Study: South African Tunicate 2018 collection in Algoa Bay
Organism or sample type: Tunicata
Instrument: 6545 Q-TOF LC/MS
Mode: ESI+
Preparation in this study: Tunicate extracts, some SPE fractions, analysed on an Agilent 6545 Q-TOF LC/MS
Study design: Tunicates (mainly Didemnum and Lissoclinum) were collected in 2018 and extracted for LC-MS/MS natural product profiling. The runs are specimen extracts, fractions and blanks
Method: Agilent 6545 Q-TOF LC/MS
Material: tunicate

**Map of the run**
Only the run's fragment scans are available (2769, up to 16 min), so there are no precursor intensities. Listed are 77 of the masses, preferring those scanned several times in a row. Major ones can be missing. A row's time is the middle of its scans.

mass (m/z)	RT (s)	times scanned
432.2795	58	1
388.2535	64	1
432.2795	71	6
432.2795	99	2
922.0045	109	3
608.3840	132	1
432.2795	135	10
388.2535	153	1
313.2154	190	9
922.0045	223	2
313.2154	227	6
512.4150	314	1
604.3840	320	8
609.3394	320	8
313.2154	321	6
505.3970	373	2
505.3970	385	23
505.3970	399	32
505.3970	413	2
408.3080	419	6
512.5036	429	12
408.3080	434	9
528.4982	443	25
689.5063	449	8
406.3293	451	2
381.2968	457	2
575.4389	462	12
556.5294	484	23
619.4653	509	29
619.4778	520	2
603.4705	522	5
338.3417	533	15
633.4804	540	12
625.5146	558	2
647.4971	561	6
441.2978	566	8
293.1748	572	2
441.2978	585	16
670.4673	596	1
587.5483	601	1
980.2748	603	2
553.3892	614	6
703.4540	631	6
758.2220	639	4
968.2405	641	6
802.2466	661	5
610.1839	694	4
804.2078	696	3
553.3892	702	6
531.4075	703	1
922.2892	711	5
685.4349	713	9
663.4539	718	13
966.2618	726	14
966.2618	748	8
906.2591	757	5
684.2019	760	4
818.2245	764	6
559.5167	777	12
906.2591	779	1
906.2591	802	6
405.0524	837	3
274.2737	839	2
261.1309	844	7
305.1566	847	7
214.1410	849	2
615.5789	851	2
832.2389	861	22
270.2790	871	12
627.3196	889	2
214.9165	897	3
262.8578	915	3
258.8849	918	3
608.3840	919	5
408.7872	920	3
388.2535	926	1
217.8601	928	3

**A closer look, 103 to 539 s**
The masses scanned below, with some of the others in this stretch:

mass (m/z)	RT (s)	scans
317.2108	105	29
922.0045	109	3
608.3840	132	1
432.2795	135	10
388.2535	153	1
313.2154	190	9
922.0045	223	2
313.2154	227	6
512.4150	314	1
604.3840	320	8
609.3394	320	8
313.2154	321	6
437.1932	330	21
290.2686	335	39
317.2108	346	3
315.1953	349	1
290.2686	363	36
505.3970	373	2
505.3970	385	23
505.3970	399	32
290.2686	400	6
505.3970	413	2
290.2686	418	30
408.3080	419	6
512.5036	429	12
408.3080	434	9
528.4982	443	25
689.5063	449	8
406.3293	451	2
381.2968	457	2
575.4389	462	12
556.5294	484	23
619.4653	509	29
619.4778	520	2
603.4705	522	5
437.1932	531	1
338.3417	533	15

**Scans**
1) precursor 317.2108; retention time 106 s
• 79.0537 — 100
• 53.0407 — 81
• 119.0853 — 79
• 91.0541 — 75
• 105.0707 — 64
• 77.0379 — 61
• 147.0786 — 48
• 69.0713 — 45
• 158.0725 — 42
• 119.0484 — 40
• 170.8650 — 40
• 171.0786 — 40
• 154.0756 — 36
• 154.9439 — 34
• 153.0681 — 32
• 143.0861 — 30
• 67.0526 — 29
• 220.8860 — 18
Composition C20H29O3+; not identified further. Confidence 0.99.
Candidates for C20H32O5 [M+H-2H2O]+, with the chance of each:
  Prostaglandin H2, CCCCCC(O)C=CC1C2CC(OO2)C1CC=CCCCC(=O)O 0.08
  PGI2, CCCCCC(O)C=CC1C(O)CC2OC(=CCCCC(=O)O)CC21 0.06
  PGD2 (LMFA03010004), CCCCCC(O)C=CC1C(=O)CC(O)C1CC=CCCCC(=O)O 0.03
  none of these 0.83

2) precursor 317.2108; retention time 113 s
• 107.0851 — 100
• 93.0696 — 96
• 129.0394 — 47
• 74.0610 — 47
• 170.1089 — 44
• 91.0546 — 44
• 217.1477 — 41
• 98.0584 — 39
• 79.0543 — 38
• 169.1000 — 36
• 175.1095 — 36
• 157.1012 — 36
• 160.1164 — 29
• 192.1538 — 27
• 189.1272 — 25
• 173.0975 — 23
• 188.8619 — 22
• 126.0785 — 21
Composition C20H29O3+; not identified further. Confidence 0.96.

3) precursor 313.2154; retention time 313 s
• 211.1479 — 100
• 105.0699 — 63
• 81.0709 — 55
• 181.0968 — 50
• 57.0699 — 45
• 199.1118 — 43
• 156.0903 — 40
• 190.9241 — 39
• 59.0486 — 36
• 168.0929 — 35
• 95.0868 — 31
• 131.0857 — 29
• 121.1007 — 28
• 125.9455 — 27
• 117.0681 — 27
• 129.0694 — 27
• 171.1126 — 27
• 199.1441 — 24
Composition C21H29O2+; not identified further. Confidence 0.97.

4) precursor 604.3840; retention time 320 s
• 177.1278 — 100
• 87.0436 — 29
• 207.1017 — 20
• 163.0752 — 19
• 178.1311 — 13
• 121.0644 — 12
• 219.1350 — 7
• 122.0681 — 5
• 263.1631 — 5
Likely Cc1cc(CCC(=O)OCCOCCOCCOC(=O)CCc2cc(C)c(O)c(C(C)(C)C)c2)cc(C(C)(C)C)c1O (C34H50O8, [M+NH4]+). Confidence 0.84. Class: Benzene and substituted derivatives.
Candidates for C34H50O8 [M+NH4]+, with the chance of each:
  Cc1cc(CCC(=O)OCCOCCOCCOC(=O)CCc2cc(C)c(O)c(C(C)(C)C)c2)cc(C(C)(C)C)c1O 0.84
  none of these 0.16

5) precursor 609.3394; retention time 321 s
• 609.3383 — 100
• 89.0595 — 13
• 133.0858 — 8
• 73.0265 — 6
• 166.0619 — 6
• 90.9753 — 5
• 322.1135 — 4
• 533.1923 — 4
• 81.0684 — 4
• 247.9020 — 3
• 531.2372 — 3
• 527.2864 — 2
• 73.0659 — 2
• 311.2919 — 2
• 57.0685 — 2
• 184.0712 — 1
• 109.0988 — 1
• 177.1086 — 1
Comes out with scan 4, and the two masses fit one molecule, C34H50O8, as [M+NH4]+ there and [M+Na]+ here. That would make the ion C34H50NaO8+.

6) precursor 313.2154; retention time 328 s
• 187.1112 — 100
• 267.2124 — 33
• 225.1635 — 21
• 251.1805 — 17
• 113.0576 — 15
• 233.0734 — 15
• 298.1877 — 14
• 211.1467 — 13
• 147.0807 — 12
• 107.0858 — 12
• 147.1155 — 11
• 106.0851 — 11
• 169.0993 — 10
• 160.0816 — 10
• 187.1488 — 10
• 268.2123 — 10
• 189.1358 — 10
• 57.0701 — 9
Composition C21H29O2+; not identified further. Confidence 0.96.

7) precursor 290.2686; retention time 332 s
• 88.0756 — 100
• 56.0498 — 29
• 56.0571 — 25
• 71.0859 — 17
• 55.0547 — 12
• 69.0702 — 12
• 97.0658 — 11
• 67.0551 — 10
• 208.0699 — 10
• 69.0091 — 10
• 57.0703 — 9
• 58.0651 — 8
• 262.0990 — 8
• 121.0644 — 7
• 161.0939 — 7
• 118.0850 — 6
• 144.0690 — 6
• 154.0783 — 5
Composition C16H36NO3+; not identified further. Confidence 0.97. Class: Organonitrogen compounds.

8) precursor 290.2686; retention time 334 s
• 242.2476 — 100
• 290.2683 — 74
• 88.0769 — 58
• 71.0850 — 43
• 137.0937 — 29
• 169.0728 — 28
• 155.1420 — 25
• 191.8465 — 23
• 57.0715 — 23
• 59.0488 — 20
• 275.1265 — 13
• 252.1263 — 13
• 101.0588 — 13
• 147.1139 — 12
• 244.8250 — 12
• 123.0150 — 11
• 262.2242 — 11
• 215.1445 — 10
Best ion formula, uncertain: C16H36NO3+.

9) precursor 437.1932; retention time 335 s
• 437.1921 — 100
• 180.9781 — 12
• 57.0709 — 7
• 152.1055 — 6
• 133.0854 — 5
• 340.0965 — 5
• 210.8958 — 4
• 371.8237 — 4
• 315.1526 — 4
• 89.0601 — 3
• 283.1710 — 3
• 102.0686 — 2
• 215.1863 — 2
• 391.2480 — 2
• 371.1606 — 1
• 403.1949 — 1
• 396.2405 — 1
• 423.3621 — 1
Best ion formula, uncertain: C24H30NaO6+. A better scan would help confirm this.

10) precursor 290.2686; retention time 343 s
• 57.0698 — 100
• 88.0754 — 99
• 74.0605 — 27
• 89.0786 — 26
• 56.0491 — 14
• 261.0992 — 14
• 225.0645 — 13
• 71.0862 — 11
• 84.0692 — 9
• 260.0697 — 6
Composition C16H36NO3+; not identified further. Confidence 0.97.

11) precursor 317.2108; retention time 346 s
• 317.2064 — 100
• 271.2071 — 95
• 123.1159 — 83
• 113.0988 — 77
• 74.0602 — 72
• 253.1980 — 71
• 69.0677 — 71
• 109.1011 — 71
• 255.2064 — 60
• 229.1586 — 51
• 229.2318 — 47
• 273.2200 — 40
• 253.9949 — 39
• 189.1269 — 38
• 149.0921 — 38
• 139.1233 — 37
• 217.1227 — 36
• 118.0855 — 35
Neutral losses: CO2 to 273.2200. Low-mass fragments fit 139.1233 C8H15N2+, 123.1159 C9H15+, 109.1011 C8H13+, 74.0602 C3H8NO+.

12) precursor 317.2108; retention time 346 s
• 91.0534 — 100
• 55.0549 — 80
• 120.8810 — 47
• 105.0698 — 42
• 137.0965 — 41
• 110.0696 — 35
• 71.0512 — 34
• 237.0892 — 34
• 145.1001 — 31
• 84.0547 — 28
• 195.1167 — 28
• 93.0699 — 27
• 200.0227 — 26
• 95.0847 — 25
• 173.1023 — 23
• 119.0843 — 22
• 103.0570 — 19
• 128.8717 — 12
Composition C20H29O3+; not identified further. Confidence 0.97.
Candidates for C20H32O5 [M+H-2H2O]+, with the chance of each:
  PGI2, CCCCCC(O)C=CC1C(O)CC2OC(=CCCCC(=O)O)CC21 0.17
  Prostaglandin H2, CCCCCC(O)C=CC1C2CC(OO2)C1CC=CCCCC(=O)O 0.04
  none of these 0.79

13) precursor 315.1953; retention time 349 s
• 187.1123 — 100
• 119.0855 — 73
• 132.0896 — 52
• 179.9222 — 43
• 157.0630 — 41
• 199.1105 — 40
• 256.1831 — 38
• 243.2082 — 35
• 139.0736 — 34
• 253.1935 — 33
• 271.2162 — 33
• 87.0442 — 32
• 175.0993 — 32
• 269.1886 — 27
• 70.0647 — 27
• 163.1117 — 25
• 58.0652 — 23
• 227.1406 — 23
Neutral losses: CH2O2 to 269.1886. Low-mass fragments fit 163.1117 C11H15O+, 119.0855 C9H11+, 87.0442 C4H7O2+, 70.0647 C4H8N+, 58.0652 C3H8N+. Commonly read as 70.0647 (proline immonium), though other structures fit.

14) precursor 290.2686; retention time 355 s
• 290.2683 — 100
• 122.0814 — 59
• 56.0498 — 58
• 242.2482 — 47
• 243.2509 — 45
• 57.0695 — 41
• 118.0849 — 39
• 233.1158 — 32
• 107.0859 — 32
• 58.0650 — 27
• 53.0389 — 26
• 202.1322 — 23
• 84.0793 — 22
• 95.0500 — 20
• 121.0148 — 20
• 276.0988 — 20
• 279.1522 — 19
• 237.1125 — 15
Best ion formula, uncertain: C16H36NO3+.

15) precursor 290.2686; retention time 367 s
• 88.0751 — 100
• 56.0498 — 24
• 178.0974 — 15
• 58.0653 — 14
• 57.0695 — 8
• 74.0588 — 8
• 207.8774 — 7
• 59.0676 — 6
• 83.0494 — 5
Composition C16H36NO3+; not identified further. Confidence 1.00.

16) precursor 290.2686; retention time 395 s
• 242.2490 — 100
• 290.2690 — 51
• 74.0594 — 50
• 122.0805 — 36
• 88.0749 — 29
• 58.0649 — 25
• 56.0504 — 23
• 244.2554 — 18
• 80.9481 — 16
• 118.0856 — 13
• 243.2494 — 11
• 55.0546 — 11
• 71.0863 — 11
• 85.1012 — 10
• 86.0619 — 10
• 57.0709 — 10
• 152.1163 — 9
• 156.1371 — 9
[M+H]+ of C16H35NO3; a weak lead is N,N-bis(2-hydroxyethyl)dodecan-1-amine oxide, CCCCCCCCCCCC[N+]([O-])(CCO)CCO or something close to it. Confidence 0.51.
Candidates for C16H35NO3 [M+H]+, with the chance of each:
  N,N-bis(2-hydroxyethyl)dodecan-1-amine oxide, CCCCCCCCCCCC[N+]([O-])(CCO)CCO 0.30
  none of these 0.70

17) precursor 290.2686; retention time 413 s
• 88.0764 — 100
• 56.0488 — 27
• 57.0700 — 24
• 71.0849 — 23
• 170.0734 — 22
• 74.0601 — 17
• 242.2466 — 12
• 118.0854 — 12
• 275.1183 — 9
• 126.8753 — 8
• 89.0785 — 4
Composition C16H36NO3+; not identified further. Confidence 0.97. Class: Organonitrogen compounds.

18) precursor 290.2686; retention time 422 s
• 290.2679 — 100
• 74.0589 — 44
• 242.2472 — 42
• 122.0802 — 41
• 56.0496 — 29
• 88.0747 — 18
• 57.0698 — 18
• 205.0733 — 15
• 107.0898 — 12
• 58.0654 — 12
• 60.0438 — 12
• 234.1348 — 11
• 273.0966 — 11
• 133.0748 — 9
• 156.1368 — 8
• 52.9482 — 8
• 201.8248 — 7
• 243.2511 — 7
Likely formula C16H35NO3 ([M+H]+, ion C16H36NO3+). A better scan would help confirm this. Confidence 0.75.
Candidates, with the chance of each:
  16-hydroxypalmitic acid, O=C(O)CCCCCCCCCCCCCCCO as [M+NH4]+ 0.09
  1-(decylamino)-3-(2-methoxyethoxy)propan-2-ol, CCCCCCCCCCNCC(O)COCCOC as [M+H]+ 0.03
  1-[2-(2-hydroxyethylamino)ethoxy]-6-propylnonan-2-ol, CCCC(CCC)CCCC(O)COCCNCCO as [M+H]+ 0.03
  none of these 0.85

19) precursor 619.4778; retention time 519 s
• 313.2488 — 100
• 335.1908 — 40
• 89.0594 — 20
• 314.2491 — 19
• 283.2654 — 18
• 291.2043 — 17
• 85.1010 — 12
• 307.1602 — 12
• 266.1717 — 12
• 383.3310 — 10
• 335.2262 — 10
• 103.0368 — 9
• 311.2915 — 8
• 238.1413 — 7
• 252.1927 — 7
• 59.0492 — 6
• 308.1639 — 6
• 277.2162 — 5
Low-mass fragments fit 89.0594 C4H9O2+, 85.1010 C6H13+, 59.0492 C3H7O+. Commonly read as 89.0594 (polyethylene glycol unit), though other structures fit.

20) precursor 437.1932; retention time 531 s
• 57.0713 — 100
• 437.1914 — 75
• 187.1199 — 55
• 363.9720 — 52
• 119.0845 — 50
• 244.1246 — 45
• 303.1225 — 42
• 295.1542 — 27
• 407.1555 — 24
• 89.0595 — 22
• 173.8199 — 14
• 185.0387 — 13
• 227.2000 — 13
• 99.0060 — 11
Best ion formula, uncertain: C24H30NaO6+. A better scan would help confirm this.

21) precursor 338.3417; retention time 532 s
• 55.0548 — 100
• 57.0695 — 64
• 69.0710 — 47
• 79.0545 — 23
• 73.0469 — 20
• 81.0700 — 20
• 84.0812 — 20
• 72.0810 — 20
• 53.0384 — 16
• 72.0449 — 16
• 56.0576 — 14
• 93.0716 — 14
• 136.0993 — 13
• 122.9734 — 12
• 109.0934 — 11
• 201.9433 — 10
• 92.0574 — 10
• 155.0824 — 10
Likely formula C22H43NO ([M+H]+, ion C22H44NO+). Confidence 0.75.

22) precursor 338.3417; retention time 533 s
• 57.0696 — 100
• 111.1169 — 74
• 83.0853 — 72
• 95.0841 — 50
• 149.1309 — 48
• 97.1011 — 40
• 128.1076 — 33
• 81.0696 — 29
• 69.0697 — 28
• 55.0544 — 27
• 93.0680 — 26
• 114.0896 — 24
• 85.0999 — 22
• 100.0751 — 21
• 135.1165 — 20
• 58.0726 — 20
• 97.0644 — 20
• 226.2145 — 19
Likely formula C22H43NO ([M+H]+, ion C22H44NO+). A better scan would help confirm this. Confidence 0.92.
Candidates for C22H43NO [M+H]+, with the chance of each:
  N-cyclohexylhexadecanamide, CCCCCCCCCCCCCCCC(=O)NC1CCCCC1 0.45
  none of these 0.55

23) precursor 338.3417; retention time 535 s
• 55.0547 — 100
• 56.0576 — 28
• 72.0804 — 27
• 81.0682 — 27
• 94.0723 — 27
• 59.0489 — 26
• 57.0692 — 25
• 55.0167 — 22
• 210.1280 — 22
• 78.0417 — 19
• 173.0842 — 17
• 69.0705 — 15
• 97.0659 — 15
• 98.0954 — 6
Likely formula C22H43NO ([M+H]+, ion C22H44NO+). Confidence 0.81.

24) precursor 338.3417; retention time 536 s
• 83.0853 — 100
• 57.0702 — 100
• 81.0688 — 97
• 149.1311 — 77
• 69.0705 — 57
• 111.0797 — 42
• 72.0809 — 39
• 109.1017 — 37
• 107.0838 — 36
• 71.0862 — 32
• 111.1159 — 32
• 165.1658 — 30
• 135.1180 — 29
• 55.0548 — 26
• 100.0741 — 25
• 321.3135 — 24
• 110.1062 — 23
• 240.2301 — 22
Likely formula C22H43NO ([M+H]+, ion C22H44NO+). A better scan would help confirm this. Confidence 0.92.
Candidates for C22H43NO [M+H]+, with the chance of each:
  N-cyclohexylhexadecanamide, CCCCCCCCCCCCCCCC(=O)NC1CCCCC1 0.45
  none of these 0.55

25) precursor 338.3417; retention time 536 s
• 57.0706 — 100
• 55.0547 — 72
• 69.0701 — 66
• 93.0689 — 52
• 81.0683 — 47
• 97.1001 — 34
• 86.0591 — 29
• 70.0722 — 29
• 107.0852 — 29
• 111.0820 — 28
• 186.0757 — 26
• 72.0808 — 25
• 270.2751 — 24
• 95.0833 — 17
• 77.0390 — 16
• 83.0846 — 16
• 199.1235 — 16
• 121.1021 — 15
Likely formula C22H43NO ([M+H]+, ion C22H44NO+). Confidence 0.80.

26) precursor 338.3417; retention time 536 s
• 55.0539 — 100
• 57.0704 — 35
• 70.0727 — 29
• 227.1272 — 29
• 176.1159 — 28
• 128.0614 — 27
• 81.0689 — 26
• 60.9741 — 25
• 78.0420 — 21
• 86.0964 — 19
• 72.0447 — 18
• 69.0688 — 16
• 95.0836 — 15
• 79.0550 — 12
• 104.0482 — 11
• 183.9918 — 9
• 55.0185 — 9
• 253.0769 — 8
Best ion formula, uncertain: C22H44NO+. Confidence 0.85.

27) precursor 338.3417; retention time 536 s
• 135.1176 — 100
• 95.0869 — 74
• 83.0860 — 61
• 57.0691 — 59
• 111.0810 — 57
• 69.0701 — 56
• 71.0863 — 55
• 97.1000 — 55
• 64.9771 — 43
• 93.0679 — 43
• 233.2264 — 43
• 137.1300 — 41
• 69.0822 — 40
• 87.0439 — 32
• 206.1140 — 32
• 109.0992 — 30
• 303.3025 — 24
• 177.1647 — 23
A weak lead: FA 22:1 amide, C22H43NO, [M+H]+.

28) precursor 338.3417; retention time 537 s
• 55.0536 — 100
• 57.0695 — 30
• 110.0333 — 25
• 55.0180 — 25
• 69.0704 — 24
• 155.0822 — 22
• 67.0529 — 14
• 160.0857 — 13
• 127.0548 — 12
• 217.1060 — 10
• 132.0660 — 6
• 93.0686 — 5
Composition C22H44NO+; not identified further. Confidence 0.99.

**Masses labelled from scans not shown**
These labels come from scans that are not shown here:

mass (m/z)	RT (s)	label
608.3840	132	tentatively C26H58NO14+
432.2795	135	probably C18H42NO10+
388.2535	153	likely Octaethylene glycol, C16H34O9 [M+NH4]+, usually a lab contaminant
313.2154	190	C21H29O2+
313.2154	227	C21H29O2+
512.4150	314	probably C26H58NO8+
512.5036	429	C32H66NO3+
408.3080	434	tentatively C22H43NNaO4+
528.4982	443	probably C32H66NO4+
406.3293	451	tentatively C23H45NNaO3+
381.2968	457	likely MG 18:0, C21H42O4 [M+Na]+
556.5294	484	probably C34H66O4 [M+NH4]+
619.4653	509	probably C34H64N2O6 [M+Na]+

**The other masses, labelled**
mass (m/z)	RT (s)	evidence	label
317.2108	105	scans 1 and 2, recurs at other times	C20H29O3+ (perhaps background, or a peak's tail)
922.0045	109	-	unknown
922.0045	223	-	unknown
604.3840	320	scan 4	likely Cc1cc(CCC(=O)OCCOCCOCCOC(=O)CCc2cc(C)c(O)c(C(C)(C)C)c2)cc(C(C)(C)C)c1O, C34H50O8 [M+NH4]+, usually a lab contaminant
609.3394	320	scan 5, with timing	probably [M+Na]+ of the molecule that gives 604.3840 (C34H50O8), usually a lab contaminant
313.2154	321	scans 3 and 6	C21H29O2+
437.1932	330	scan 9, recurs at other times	tentatively C24H30NaO6+ (perhaps background, or a peak's tail)
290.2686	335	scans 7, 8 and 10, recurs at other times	C16H36NO3+ (perhaps background, or a peak's tail)
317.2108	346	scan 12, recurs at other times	C20H29O3+ (perhaps background, or a peak's tail)
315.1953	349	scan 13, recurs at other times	unknown (perhaps background, or a peak's tail)
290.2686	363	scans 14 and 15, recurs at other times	tentatively C16H36NO3+ (perhaps background, or a peak's tail)
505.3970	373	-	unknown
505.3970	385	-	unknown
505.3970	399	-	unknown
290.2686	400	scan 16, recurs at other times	tentatively N,N-bis(2-hydroxyethyl)dodecan-1-amine oxide or an isomer, C16H35NO3 [M+H]+, usually a lab contaminant (perhaps background, or a peak's tail)
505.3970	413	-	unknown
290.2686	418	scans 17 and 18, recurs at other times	probably C16H35NO3 [M+H]+ (perhaps background, or a peak's tail)
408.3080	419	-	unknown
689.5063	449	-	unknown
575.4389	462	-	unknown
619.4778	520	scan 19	unknown
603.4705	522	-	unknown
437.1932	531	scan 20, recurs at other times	tentatively C24H30NaO6+ (perhaps background, or a peak's tail)
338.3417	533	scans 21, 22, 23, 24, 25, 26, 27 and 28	tentatively FA 22:1 amide, C22H43NO [M+H]+, usually a lab contaminant

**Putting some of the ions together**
- At 320 s, 2 masses probably come from one molecule, likely Cc1cc(CCC(=O)OCCOCCOCCOC(=O)CCc2cc(C)c(O)c(C(C)(C)C)c2)cc(C(C)(C)C)c1O (C34H50O8), usually a lab contaminant: 604.3840 [M+NH4]+ and 609.3394 [M+Na]+.